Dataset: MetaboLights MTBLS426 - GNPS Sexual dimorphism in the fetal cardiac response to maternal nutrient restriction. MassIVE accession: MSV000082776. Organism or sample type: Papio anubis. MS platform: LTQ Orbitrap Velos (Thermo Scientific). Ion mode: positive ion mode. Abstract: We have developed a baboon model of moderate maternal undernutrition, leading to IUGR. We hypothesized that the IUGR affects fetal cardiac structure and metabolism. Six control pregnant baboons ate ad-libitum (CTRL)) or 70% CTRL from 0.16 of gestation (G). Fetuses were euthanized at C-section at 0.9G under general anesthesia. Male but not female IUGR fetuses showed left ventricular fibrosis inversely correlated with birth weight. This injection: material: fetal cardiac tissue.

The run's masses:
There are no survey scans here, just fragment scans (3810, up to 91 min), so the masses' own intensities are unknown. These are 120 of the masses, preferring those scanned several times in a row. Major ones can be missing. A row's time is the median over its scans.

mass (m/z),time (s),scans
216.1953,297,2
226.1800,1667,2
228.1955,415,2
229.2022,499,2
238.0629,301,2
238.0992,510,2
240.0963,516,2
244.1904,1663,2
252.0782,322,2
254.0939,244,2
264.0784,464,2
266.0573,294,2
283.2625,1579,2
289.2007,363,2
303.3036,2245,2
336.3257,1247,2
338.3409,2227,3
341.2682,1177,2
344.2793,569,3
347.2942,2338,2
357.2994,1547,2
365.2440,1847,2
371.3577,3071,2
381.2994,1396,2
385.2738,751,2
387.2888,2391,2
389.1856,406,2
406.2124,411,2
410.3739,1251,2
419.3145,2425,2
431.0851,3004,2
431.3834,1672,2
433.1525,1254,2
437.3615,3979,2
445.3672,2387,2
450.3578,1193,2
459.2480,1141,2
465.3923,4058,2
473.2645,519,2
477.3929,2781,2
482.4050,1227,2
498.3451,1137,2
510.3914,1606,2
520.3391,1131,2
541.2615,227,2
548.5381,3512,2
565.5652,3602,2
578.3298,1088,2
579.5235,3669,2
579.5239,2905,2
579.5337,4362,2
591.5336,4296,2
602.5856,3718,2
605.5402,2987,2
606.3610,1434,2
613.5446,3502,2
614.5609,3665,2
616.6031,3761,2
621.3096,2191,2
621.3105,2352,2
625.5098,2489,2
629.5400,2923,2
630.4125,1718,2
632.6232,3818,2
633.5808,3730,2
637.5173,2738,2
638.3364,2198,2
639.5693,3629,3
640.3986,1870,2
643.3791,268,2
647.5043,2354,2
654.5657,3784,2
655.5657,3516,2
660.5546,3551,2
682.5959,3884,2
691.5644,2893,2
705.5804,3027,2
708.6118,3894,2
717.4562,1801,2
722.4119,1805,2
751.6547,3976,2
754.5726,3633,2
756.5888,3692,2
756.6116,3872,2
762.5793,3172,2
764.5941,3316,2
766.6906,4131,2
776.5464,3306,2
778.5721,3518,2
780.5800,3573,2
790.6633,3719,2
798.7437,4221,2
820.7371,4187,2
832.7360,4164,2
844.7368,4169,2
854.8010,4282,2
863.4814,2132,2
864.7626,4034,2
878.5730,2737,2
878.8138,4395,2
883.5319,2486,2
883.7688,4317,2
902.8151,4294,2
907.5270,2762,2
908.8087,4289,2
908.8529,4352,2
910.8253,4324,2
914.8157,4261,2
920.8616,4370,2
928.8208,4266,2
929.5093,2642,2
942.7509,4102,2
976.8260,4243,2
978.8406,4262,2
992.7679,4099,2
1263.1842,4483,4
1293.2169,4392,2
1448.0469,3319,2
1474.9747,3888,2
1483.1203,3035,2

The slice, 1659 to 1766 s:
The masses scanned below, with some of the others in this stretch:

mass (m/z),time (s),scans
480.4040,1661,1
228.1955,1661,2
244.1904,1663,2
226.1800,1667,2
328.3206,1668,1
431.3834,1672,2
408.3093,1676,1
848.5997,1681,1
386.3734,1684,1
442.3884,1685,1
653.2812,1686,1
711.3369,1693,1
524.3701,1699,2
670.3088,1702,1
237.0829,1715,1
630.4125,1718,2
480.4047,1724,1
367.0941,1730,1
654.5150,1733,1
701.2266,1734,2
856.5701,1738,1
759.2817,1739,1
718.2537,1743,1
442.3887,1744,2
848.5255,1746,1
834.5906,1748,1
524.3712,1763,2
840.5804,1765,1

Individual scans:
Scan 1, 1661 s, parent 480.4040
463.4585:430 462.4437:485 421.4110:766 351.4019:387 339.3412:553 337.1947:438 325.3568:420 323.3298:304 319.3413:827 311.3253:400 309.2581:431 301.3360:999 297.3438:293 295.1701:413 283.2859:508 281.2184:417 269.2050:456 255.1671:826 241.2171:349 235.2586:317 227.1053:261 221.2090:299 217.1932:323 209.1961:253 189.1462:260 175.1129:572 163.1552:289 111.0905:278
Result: Fragments with one fitting formula: 163.1552 C6H19N4O+.

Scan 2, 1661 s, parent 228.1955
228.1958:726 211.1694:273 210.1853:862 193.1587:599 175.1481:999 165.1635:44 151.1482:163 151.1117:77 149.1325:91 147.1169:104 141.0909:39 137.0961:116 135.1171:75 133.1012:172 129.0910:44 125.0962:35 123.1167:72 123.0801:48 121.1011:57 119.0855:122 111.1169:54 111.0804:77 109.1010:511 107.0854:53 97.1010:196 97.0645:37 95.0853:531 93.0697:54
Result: The ion is C13H26NO2+. Estimated probability 1.00.
Assigned peaks:
m/z 93.0697 C7H9+
m/z 95.0853 C7H11+ loss of C6H15NO2
m/z 97.1010 C7H13+ loss of C6H13NO2
m/z 107.0854 C8H11+
m/z 109.1010 C8H13+ loss of C5H13NO2
m/z 111.0804 C7H11O+ loss of C6H15NO
m/z 111.1169 C8H15+ loss of C5H11NO2
m/z 119.0855 C9H11+
m/z 121.1011 C9H13+
m/z 123.0801 C8H11O+
m/z 123.1167 C9H15+ loss of C4H11NO2
m/z 129.0910 C7H13O2+ loss of C6H13N
m/z 133.1012 C10H13+
m/z 135.1171 C10H15+
m/z 147.1169 C11H15+
m/z 149.1325 C11H17+
m/z 151.1117 C10H15O+
m/z 151.1482 C11H19+ loss of C2H7NO2
m/z 165.1635 C12H21+ loss of CH5NO2
m/z 175.1481 C13H19+ loss of 2 H2O + NH3
m/z 193.1587 C13H21O+ loss of H2O + NH3
m/z 210.1853 C13H24NO+ loss of H2O
m/z 211.1694 C13H23O2+ loss of NH3
m/z 228.1958 C13H26NO2+ (precursor)

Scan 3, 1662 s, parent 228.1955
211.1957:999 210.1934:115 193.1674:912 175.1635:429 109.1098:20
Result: Ion formula probably C13H26NO2+. Much of the strong signal is not assigned to this ion.

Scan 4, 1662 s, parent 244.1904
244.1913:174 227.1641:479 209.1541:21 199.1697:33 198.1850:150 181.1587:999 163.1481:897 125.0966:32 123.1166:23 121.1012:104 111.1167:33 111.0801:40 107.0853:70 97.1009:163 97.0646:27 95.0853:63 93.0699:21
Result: The ion is C13H26NO3+. Estimated probability 1.00.
Assigned peaks:
m/z 95.0853 C7H11+ loss of C6H15NO3
m/z 97.1009 C7H13+ loss of C6H13NO3
m/z 107.0853 C8H11+
m/z 111.0801 C7H11O+ loss of C6H15NO2
m/z 121.1012 C9H13+
m/z 163.1481 C12H19+
m/z 181.1587 C12H21O+ loss of CH5NO2
m/z 198.1850 C12H24NO+ loss of CH2O2
m/z 227.1641 C13H23O3+ loss of NH3
m/z 244.1913 C13H26NO3+ (precursor)

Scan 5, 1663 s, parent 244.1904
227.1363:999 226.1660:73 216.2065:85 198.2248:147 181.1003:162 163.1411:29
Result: The ion is C13H26NO3+. This scan alone may not settle the call. Much of the strong signal is not assigned to this ion.

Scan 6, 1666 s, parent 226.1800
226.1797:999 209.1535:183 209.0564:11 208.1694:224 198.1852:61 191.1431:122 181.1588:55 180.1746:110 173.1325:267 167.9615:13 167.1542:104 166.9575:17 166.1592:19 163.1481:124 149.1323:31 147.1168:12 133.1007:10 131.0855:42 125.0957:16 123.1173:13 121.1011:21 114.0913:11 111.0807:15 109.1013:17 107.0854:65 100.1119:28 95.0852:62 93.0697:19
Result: The ion is C13H24NO2+. Estimated probability 1.00.
Assigned peaks:
m/z 93.0697 C7H9+ loss of C6H15NO2
m/z 95.0852 C7H11+ loss of C6H13NO2
m/z 100.1119 C6H14N+ loss of C7H10O2
m/z 107.0854 C8H11+ loss of C5H13NO2
m/z 109.1013 C8H13+ loss of C5H11NO2
m/z 111.0807 C7H11O+ loss of C6H13NO
m/z 114.0913 C6H12NO+ loss of C7H12O
m/z 121.1011 C9H13+ loss of C4H11NO2
m/z 123.1173 C9H15+ loss of C4H9NO2
m/z 125.0957 C8H13O+ loss of C5H11NO
m/z 131.0855 C10H11+
m/z 147.1168 C11H15+
m/z 149.1323 C11H17+ loss of C2H7NO2
m/z 163.1481 C12H19+ loss of CH5NO2
m/z 166.1592 C11H20N+ loss of C2H4O2
m/z 173.1325 C13H17+ loss of 2 H2O + NH3
m/z 180.1746 C12H22N+ loss of CH2O2
m/z 181.1588 C12H21O+ loss of CH3NO
m/z 191.1431 C13H19O+ loss of H2O + NH3
m/z 198.1852 C12H24NO+ loss of CO
m/z 208.1694 C13H22NO+ loss of H2O
m/z 209.1535 C13H21O2+ loss of NH3
m/z 226.1797 C13H24NO2+ (precursor)

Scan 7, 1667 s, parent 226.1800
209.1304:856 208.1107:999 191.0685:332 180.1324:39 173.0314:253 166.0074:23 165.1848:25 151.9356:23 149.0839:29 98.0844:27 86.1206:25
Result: The ion is C13H24NO2+. This scan alone may not settle the call. Much of the strong signal is not assigned to this ion.

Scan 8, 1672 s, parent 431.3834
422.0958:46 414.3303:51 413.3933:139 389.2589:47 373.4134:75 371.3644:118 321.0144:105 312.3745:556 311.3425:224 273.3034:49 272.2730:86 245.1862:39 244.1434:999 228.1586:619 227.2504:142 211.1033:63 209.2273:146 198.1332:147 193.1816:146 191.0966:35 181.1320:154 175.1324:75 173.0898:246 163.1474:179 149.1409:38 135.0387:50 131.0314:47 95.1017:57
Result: Losses from the precursor: C2H4O2 to 371.3644. Fragments with one fitting formula: 163.1474 C12H19+.

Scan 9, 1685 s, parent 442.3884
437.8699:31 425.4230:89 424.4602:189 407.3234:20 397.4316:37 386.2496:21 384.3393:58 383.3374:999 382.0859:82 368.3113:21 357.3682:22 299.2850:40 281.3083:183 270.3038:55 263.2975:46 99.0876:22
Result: Ion formula probably C26H52NO4+. Estimated probability 0.85.

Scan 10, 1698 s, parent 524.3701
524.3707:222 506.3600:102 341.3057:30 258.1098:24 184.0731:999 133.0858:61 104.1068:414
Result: [M+H]+ of LPC 18:0, C26H54NO7P (rule-based lipid annotation).
Assigned peaks:
m/z 104.1068 C5H14NO+
m/z 184.0731 C5H15NO4P+
m/z 506.3600 C26H53NO6P+ loss of H2O
m/z 524.3707 C26H55NO7P+ (precursor)

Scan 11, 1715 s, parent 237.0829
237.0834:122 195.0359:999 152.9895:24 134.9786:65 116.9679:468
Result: Reads as inorganic or metal-containing ion. Estimated probability 0.93.

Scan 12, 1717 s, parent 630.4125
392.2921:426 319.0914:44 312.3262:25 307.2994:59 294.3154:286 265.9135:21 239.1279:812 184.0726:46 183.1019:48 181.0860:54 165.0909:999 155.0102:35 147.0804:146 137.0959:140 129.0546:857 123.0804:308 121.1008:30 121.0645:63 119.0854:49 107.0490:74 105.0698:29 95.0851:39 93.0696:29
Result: Ion formula probably C33H61NO8P+. This scan alone may not settle the call. Estimated probability 0.68.
Chance of each structure for C33H60NO8P [M+H]+:
CCCCCC=CCC=CCC=CCCCCCCCCC(=O)OCC(O)COP(=O)(O)OCCNC(=O)CCCCC (11%)
something else (89%)
Assigned peaks:
m/z 107.0490 C7H7O+
m/z 119.0854 C9H11+
m/z 121.0645 C8H9O+
m/z 123.0804 C8H11O+
m/z 129.0546 C6H9O3+
m/z 137.0959 C9H13O+
m/z 147.0804 C10H11O+
m/z 165.0909 C10H13O2+
m/z 181.0860 C10H13O3+
m/z 183.1019 C10H15O3+
m/z 184.0726 C5H15NO4P+
m/z 239.1279 C13H19O4+
m/z 294.3154 C20H40N+
m/z 307.2994 C21H39O+
m/z 392.2921 C20H43NO4P+

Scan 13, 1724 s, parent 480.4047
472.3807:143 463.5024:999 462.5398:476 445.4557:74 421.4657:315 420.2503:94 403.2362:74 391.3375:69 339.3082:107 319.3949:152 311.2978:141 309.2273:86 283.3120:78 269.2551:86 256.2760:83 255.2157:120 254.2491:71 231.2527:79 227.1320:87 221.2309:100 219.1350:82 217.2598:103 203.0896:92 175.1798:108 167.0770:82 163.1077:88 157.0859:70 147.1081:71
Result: Fragments with one fitting formula: 163.1077 C6H15N2O3+, 157.0859 C8H13O3+.

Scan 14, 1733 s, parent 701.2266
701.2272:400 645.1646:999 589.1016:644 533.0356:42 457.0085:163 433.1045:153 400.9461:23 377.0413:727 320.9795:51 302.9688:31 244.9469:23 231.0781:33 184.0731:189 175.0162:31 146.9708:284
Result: Losses from the precursor: C4H8 to 645.1646. Tentative formulas, best first: C25H42N4O17P+ 0.31.

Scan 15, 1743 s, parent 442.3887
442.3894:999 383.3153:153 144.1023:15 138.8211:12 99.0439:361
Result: The ion is C26H52NO4+. Estimated probability 0.97.
Assigned peaks:
m/z 99.0439 C5H7O2+
m/z 144.1023 C7H14NO2+
m/z 383.3153 C23H43O4+ loss of C3H9N
m/z 442.3894 C26H52NO4+ (precursor)

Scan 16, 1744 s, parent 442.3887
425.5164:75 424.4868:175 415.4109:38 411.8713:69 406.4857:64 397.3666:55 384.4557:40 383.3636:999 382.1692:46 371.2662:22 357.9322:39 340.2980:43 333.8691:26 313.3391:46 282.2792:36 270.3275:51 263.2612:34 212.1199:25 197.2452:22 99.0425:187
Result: Ion formula probably C26H52NO4+. Much of the strong signal is not assigned to this ion.

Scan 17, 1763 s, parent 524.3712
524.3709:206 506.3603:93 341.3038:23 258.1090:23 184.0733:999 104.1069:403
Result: Level 3: LPC 18:0 | C26H54NO7P | [M+H]+. The spectrum gives chain length, not branching or attachment site.
Assigned peaks:
m/z 104.1069 C5H14NO+
m/z 184.0733 C5H15NO4P+
m/z 506.3603 C26H53NO6P+ loss of H2O
m/z 524.3709 C26H55NO7P+ (precursor)

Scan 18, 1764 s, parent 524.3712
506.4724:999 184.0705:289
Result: Ion formula probably C26H55NO7P+. Much of the strong signal is not assigned to this ion.

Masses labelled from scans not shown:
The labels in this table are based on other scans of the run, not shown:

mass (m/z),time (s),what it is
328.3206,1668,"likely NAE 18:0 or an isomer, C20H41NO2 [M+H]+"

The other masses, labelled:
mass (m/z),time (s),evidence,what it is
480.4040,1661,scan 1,no label
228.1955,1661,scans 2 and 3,C13H26NO2+
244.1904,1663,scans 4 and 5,C13H26NO3+
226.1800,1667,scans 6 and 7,C13H24NO2+
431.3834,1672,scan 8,no label
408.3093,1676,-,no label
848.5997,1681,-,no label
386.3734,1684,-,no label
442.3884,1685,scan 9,tentatively C26H52NO4+
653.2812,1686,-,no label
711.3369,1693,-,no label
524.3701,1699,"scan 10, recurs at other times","LPC 18:0, C26H54NO7P [M+H]+ (perhaps background, or a peak's tail)"
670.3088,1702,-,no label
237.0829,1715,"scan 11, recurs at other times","probably an inorganic or metal-containing ion (perhaps background, or a peak's tail)"
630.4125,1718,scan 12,tentatively C33H61NO8P+
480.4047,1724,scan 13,no label
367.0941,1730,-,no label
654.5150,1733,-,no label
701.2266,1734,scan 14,no label
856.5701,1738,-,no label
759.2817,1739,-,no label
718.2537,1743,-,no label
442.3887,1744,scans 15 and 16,C26H52NO4+
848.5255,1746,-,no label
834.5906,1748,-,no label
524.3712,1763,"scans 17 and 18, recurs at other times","LPC 18:0, C26H54NO7P [M+H]+ (perhaps background, or a peak's tail)"
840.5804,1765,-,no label